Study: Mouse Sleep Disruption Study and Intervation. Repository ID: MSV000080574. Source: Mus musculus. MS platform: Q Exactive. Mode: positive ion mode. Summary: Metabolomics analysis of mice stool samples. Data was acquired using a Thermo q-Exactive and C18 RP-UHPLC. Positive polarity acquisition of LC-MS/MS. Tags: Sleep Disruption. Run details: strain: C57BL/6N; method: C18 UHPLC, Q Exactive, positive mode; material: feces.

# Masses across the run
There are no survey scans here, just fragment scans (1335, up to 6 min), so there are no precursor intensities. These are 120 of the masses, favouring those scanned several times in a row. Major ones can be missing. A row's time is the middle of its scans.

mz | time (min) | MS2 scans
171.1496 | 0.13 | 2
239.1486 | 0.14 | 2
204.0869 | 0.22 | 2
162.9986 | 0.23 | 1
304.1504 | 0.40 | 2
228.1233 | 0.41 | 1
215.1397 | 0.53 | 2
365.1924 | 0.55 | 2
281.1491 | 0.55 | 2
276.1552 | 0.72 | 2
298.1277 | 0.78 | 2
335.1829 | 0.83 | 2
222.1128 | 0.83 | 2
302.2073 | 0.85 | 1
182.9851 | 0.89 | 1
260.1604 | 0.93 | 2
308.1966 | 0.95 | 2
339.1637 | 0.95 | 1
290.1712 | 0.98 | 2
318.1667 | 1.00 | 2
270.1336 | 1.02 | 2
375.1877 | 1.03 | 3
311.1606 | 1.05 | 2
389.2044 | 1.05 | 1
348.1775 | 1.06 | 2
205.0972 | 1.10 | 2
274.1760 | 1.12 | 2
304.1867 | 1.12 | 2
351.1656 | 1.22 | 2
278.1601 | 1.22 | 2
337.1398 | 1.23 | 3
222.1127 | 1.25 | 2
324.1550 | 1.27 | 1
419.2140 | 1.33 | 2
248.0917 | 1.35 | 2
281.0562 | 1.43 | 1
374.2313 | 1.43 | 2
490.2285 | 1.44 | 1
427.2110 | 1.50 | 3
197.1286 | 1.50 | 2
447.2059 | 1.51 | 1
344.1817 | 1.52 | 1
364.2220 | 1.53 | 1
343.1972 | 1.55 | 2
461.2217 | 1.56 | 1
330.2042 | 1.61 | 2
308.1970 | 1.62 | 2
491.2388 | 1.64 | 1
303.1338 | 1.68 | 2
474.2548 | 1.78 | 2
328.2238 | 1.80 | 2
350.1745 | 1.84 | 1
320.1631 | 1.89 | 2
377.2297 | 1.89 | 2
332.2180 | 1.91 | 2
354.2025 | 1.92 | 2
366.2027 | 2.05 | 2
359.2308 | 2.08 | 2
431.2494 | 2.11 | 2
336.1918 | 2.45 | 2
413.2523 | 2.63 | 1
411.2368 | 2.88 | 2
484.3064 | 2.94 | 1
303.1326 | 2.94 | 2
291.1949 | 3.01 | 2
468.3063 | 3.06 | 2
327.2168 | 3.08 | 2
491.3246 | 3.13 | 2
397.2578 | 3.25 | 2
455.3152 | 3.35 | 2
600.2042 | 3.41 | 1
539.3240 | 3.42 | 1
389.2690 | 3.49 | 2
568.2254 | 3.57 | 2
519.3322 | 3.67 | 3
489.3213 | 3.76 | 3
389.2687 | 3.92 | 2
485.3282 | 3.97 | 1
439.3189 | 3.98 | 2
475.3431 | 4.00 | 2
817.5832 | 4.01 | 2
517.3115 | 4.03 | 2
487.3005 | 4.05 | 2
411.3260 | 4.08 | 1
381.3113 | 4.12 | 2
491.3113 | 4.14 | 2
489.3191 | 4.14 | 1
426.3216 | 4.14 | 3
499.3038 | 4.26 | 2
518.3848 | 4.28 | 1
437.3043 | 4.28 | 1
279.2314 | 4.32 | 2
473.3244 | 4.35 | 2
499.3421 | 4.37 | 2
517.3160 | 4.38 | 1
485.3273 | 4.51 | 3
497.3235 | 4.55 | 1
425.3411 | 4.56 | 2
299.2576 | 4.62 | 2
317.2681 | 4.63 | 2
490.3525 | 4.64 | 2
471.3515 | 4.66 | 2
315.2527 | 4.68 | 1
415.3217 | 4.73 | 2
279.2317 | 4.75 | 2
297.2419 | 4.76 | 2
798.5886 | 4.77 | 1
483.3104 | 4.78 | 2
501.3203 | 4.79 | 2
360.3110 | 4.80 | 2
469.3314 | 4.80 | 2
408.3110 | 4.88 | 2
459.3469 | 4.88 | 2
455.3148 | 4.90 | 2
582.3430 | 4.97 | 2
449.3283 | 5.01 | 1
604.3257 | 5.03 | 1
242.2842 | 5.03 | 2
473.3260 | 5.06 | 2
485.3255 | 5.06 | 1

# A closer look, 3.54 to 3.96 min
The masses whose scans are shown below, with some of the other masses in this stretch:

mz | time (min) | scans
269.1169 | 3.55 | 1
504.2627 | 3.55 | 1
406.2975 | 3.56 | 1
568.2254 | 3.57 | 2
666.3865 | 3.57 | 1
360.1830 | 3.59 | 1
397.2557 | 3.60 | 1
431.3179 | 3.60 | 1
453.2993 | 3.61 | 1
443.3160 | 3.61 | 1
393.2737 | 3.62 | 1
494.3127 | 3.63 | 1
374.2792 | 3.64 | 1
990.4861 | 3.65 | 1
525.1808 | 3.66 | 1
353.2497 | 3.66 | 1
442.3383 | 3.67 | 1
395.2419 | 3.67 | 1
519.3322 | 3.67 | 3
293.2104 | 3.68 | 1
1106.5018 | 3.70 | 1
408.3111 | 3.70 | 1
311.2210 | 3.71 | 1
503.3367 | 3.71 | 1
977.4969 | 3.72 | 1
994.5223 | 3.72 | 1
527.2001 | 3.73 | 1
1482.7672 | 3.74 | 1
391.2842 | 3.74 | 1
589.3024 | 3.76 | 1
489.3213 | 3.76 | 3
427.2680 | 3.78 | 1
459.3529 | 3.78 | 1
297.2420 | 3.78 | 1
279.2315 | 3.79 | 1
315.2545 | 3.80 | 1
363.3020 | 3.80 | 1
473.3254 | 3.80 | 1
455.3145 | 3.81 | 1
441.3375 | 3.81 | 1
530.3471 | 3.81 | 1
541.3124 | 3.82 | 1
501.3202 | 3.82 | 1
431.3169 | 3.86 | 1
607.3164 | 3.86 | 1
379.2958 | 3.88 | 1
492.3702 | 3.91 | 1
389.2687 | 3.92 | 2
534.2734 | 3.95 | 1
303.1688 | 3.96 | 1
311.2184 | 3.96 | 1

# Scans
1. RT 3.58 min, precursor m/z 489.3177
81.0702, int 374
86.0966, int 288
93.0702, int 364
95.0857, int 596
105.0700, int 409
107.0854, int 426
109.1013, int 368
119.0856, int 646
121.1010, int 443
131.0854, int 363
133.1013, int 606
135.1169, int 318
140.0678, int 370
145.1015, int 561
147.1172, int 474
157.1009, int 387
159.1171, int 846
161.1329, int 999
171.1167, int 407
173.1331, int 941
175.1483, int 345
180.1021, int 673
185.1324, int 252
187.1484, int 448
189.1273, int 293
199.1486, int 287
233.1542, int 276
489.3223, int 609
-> Fragments with one fitting formula: 173.1331 C13H17+, 161.1329 C12H17+, 159.1171 C12H15+, 133.1013 C10H13+, 119.0856 C9H11+. Formula candidates: C24H45N2O8+ 0.16. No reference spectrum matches.

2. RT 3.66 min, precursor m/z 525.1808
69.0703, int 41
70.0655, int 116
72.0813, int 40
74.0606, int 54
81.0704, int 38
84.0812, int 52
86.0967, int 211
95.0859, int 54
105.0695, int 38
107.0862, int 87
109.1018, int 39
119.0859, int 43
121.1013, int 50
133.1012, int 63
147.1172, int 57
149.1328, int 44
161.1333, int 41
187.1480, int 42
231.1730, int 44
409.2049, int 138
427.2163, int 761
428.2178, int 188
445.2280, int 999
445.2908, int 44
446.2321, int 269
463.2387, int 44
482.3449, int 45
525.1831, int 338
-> Fragments with one fitting formula: 147.1172 C11H15+, 133.1012 C10H13+, 107.0862 C8H11+, 86.0967 C5H12N+, 70.0655 C4H8N+. Formula: undetermined. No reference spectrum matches.

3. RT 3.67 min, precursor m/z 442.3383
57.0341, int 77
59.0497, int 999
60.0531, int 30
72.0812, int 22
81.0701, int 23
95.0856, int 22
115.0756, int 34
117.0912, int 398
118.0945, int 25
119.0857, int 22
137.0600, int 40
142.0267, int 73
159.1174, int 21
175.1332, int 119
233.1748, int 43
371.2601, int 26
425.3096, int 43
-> Assigned ions: 175.1332 C9H19O3+, 117.0912 C6H13O2+, 59.0497 C3H7O+, 57.0341 C3H5O+. Likely PPG (7), CC(O)COC(C)COC(C)COC(C)COC(C)COC(C)COC(C)CO (C21H44O8, [M+NH4]+). Class: Organooxygen compounds.
Ranked candidates for C21H44O8 [M+NH4]+:
- PPG (7), CC(O)COC(C)COC(C)COC(C)COC(C)COC(C)COC(C)CO (0.84)
- CC(O)COCC(C)OCC(C)OCC(C)OCC(C)OCC(C)OCC(C)O (0.03)
- something else (0.13)

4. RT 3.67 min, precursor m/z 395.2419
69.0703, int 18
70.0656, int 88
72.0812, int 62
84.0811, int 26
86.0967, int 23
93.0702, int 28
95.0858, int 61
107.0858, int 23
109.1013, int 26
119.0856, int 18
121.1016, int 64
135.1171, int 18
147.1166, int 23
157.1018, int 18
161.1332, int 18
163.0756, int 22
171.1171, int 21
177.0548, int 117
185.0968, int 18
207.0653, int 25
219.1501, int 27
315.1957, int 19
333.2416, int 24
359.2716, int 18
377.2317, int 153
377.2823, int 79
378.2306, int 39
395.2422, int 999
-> Mass differences fit H2O to 377.2317. Fragments with one fitting formula: 121.1016 C9H13+, 95.0858 C7H11+, 93.0702 C7H9+, 72.0812 C4H10N+, 70.0656 C4H8N+. Formula: undetermined. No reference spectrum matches.

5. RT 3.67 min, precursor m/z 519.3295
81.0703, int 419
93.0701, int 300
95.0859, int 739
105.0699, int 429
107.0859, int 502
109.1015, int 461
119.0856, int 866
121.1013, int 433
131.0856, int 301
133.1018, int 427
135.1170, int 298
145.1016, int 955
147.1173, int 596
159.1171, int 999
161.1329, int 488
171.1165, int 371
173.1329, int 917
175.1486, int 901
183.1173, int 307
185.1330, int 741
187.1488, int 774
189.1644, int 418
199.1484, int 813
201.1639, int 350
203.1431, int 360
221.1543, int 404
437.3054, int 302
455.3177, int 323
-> Fragments with one fitting formula: 173.1329 C13H17+, 159.1171 C12H15+, 145.1016 C11H13+, 119.0856 C9H11+, 95.0859 C7H11+. Formula: undetermined. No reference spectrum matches.

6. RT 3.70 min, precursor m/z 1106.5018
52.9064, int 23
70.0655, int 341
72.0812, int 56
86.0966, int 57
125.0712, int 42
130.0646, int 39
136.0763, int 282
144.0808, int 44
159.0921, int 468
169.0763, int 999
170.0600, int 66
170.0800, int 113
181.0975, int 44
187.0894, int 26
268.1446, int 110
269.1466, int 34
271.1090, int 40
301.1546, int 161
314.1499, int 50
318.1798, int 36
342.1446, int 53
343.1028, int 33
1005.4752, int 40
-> Fragments with one fitting formula: 159.0921 C10H11N2+, 136.0763 C8H10NO+, 86.0966 C5H12N+, 72.0812 C4H10N+, 70.0655 C4H8N+. Formula: undetermined. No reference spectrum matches.

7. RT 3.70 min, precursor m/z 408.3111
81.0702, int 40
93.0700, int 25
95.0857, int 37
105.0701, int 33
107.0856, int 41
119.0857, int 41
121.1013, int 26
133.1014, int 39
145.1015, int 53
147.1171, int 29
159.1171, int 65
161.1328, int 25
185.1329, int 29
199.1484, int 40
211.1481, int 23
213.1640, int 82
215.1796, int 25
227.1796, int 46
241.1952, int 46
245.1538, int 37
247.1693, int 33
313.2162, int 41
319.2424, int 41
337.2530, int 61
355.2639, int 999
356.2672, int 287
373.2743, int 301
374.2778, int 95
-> Mass differences fit H2O + NH3 to 373.2743. Peaks explained: 373.2743 C24H37O3+, 355.2639 C24H35O2+, 213.1640 C16H21+, 159.1171 C12H15+. Tentatively 7alpha-hydroxy-3-oxo-5beta-cholan-24-oate, CC(CCC(=O)O)C1CCC2C3C(O)CC4CC(=O)CCC4(C)C3CCC12C or a related isomer (C24H38O4, [M+NH4]+). Class: Steroids and steroid derivatives.

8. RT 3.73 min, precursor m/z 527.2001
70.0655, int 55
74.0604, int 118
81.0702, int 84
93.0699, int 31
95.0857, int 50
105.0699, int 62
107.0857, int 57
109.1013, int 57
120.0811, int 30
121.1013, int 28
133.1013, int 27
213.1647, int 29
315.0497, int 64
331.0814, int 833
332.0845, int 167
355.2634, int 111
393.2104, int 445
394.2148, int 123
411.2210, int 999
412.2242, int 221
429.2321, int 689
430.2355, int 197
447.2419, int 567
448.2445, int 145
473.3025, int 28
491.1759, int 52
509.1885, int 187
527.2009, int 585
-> Mass differences fit H2O to 509.1885, SO3 to 447.2419. Fragments with one fitting formula: 109.1013 C8H13+, 107.0857 C8H11+, 105.0699 C8H9+, 81.0702 C6H9+, 74.0604 C3H8NO+. Formula candidates: C23H35N4O6S2+ 0.11. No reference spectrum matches.

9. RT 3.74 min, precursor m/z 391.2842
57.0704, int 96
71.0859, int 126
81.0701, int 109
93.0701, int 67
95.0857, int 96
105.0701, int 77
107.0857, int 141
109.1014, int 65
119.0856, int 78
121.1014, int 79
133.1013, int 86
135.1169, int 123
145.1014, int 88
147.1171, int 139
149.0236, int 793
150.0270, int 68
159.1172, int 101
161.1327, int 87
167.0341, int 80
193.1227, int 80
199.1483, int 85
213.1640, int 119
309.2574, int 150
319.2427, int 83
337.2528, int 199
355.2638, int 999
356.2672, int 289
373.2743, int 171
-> Mass differences fit H2O to 373.2743, 2 H2O to 355.2638, 3 H2O to 337.2528. Peaks explained: 355.2638 C24H35O2+, 337.2528 C24H33O+, 149.0236 C8H5O3+. Likely 12-Ketolithocholic acid, CC(CCC(=O)O)C1CCC2C3CCC4CC(O)CCC4(C)C3CC(=O)C12C or a close isomer (C24H38O4, [M+H]+). Class: Steroids and steroid derivatives.
Ranked candidates for C24H38O4 [M+H]+:
- 12-Ketolithocholic acid, CC(CCC(=O)O)C1CCC2C3CCC4CC(O)CCC4(C)C3CC(=O)C12C (0.28)
- 3beta-Hydroxy-11-oxo-5beta-cholan-24-oic Acid, CC(CCC(=O)O)C1CCC2C3CCC4CC(O)CCC4(C)C3C(=O)CC12C (0.12)
- 3alpha,7beta-Dihydroxy-5beta-chol-22-en-24-oic Acid, CC(C=CC(=O)O)C1CCC2C3C(O)CC4CC(O)CCC4(C)C3CCC12C (0.06)
- 7beta-Hydroxy-12-oxo-5beta-cholan-24-oic Acid, CC(CCC(=O)O)C1CCC2C3C(O)CC4CCCCC4(C)C3CC(=O)C12C (0.05)
- something else (0.49)

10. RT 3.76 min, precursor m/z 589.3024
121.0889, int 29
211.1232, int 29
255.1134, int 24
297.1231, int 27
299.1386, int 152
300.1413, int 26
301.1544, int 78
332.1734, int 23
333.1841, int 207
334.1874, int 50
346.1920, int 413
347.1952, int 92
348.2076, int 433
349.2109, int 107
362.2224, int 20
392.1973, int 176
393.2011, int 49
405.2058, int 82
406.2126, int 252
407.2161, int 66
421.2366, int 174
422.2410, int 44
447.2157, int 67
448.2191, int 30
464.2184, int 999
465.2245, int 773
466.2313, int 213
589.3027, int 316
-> Peaks explained: 464.2184 C26H30N3O5+, 406.2126 C24H28N3O3+, 348.2076 C22H26N3O+, 346.1920 C22H24N3O+. Ion C33H41N4O6+, likely [M+H]+ of C33H40N4O6; structure open. Class: Tetrapyrroles and derivatives.
Ranked candidates for C33H40N4O6 [M+H]+:
- CC=C1C(=CC2=NC(=Cc3[nH]c(CC4NC(=O)C(CC)=C4C)c(C)c3CCC(=O)O)C(CCC(=O)O)=C2C)NC(=O)C1C (in silico) (0.10)
- something else (0.90)

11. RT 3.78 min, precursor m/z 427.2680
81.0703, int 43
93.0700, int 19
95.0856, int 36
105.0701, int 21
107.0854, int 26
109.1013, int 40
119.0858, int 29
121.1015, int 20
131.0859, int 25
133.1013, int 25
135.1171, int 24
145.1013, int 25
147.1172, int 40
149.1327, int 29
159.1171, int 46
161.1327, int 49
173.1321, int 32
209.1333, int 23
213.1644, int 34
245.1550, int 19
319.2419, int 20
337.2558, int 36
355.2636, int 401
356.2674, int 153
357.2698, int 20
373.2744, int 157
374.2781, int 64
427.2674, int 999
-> Composition C21H40NaO7+; not identified further. Another ion of the same compound would help confirm this.

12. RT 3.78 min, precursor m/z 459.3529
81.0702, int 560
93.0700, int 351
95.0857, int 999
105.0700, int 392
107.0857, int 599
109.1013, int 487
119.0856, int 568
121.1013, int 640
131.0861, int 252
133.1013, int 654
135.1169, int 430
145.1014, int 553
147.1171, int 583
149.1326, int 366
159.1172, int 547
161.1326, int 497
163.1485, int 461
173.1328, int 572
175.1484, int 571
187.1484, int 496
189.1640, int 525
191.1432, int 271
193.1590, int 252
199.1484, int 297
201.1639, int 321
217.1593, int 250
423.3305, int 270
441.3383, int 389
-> Mass differences fit 2 H2O to 423.3305. Fragments with one fitting formula: 147.1171 C11H15+, 133.1013 C10H13+, 121.1013 C9H13+, 107.0857 C8H11+, 95.0857 C7H11+. Formula: undetermined. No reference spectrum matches.

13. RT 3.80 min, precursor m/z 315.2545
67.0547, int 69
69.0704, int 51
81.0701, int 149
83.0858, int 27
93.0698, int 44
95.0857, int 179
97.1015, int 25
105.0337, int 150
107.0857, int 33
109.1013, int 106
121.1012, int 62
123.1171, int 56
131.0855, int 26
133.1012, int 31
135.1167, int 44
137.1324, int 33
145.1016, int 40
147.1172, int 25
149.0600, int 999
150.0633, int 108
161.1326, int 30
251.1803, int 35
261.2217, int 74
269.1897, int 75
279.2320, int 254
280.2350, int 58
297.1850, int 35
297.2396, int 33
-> Fragments: 279.2320 C18H31O2+, 261.2217 C18H29O+, 109.1013 C8H13+, 105.0337 C7H5O+, 95.0857 C7H11+, 81.0701 C6H9+. Ion C18H35O4+, likely [M+H]+ of C18H34O4; structure open.

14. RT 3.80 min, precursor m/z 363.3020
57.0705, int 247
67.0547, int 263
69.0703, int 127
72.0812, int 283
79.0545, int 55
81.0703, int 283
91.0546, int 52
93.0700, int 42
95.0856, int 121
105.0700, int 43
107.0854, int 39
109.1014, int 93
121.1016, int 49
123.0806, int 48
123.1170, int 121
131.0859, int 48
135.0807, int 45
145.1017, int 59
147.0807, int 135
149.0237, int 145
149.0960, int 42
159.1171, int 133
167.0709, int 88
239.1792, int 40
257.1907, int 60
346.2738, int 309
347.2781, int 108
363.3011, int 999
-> Assigned ions: 346.2738 C22H36NO2+, 81.0703 C6H9+. Ion C22H39N2O2+, likely [M+H]+ of C22H38N2O2; structure open.

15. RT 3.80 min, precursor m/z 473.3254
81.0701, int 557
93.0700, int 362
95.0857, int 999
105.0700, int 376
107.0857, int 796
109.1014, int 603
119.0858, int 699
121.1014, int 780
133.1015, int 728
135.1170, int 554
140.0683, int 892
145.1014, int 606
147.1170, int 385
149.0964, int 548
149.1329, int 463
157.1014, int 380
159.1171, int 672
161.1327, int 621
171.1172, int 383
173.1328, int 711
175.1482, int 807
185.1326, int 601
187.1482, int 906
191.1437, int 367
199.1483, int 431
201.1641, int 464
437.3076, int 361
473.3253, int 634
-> Fragment formulas: 187.1482 C14H19+, 175.1482 C13H19+, 133.1015 C10H13+, 121.1014 C9H13+, 107.0857 C8H11+, 95.0857 C7H11+. Ion formula probably C29H45O5+.

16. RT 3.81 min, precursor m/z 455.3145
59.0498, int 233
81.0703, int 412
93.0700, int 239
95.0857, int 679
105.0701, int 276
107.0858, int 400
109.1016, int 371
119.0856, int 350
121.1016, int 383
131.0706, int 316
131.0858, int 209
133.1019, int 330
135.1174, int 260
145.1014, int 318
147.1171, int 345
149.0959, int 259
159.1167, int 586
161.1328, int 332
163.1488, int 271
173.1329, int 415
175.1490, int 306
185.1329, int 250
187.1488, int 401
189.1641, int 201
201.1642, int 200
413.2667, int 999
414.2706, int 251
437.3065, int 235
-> Mass differences fit H2O to 437.3065, C3H6 to 413.2667. Fragments with one fitting formula: 173.1329 C13H17+, 159.1167 C12H15+, 107.0858 C8H11+, 95.0857 C7H11+, 81.0703 C6H9+. Formula: undetermined. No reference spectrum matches.

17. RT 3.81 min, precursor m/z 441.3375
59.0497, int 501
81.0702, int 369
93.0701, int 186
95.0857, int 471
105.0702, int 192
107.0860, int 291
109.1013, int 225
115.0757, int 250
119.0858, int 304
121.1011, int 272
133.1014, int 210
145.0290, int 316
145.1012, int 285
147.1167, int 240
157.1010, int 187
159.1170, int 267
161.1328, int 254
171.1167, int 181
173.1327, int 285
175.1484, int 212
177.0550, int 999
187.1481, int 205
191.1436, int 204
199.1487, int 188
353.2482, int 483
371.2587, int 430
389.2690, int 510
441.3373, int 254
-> Ion formula probably C29H45O3+. This scan alone may not settle the call.

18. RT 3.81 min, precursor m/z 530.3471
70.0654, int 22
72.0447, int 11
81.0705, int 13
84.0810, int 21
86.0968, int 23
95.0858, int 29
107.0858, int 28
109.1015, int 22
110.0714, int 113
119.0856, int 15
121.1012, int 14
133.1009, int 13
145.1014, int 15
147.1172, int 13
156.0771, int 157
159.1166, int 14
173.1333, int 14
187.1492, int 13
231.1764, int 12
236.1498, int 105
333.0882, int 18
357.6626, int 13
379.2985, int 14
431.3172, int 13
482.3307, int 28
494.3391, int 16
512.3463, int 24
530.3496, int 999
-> Ion formula probably C31H48NO6+. Another ion of the same compound would help confirm this.

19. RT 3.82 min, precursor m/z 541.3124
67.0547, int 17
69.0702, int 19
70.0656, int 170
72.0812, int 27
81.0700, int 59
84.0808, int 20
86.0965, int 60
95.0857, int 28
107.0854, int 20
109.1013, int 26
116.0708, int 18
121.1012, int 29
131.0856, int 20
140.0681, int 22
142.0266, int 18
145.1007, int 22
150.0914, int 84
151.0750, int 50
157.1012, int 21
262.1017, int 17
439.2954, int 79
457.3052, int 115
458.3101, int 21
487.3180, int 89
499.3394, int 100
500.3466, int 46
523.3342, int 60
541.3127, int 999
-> Fragments with one fitting formula: 121.1012 C9H13+, 95.0857 C7H11+, 86.0965 C5H12N+, 81.0700 C6H9+, 70.0656 C4H8N+. Formula: undetermined. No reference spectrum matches.

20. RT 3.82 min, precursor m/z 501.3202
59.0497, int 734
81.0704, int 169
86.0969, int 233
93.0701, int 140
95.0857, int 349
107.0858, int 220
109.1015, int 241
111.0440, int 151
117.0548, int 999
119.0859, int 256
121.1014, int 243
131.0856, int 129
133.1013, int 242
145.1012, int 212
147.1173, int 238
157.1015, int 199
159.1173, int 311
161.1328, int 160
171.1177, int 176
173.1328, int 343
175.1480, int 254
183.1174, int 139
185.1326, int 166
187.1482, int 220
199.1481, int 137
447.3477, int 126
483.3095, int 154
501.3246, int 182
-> Mass differences fit H2O to 483.3095. Fragments with one fitting formula: 173.1328 C13H17+, 159.1173 C12H15+, 117.0548 C5H9O3+, 95.0857 C7H11+, 59.0497 C3H7O+. Formula: undetermined. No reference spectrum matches.

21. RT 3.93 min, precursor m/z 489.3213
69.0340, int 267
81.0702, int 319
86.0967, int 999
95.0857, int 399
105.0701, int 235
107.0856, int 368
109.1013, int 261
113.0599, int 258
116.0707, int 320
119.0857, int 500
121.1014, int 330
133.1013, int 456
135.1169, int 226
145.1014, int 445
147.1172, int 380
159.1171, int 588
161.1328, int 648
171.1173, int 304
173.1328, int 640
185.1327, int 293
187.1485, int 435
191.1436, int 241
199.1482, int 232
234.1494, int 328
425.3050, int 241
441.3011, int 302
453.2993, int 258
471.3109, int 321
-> Mass differences fit H2O to 471.3109, 2 H2O to 453.2993, CH2O2 + H2O to 425.3050. Fragments with one fitting formula: 173.1328 C13H17+, 161.1328 C12H17+, 159.1171 C12H15+, 119.0857 C9H11+, 86.0967 C5H12N+. Formula candidates: C30H41N4O2+ 0.10. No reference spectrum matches.

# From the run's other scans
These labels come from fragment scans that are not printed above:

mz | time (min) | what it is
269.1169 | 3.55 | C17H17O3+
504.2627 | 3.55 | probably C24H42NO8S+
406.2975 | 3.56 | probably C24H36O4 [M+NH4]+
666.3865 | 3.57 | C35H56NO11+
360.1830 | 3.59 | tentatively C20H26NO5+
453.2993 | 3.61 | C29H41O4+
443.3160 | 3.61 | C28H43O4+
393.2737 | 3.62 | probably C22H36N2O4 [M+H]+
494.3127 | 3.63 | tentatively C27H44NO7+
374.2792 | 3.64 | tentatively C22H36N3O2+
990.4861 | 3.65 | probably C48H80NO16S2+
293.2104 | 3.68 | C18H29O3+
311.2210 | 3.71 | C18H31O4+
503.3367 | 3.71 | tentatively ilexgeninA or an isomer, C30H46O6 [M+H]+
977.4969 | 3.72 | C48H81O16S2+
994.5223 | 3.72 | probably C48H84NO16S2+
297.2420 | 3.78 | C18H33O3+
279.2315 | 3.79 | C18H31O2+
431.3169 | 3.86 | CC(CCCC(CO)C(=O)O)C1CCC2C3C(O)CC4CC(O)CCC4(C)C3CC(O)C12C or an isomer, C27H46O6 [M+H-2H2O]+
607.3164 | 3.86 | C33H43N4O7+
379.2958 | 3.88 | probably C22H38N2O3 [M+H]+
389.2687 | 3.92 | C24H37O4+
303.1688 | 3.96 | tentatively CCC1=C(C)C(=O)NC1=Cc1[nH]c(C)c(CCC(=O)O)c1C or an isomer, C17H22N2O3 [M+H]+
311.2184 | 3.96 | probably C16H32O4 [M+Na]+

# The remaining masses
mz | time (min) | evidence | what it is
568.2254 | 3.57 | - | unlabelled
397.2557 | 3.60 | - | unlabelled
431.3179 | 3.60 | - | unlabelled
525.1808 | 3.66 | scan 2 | unlabelled
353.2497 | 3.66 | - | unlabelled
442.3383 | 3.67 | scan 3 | likely PPG (7), C21H44O8 [M+NH4]+, usually a lab contaminant
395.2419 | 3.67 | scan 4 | unlabelled
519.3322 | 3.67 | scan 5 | unlabelled
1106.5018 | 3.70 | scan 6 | unlabelled
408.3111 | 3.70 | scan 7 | tentatively 7alpha-hydroxy-3-oxo-5beta-cholan-24-oate or an isomer, C24H38O4 [M+NH4]+
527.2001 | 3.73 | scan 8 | unlabelled
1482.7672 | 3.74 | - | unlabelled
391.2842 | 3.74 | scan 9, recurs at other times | likely 12-Ketolithocholic acid or an isomer, C24H38O4 [M+H]+ (perhaps background, or a peak's tail)
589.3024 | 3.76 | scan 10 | probably C33H40N4O6 [M+H]+
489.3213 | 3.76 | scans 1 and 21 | unlabelled
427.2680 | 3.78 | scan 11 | probably C21H40NaO7+
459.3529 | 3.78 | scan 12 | unlabelled
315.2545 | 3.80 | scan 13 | probably C18H34O4 [M+H]+
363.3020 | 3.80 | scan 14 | probably C22H38N2O2 [M+H]+
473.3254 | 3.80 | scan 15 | tentatively C29H45O5+
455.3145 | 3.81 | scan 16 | unlabelled
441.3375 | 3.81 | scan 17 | tentatively C29H45O3+
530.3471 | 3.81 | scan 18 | tentatively C31H48NO6+
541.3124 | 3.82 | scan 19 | unlabelled
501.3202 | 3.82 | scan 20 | unlabelled
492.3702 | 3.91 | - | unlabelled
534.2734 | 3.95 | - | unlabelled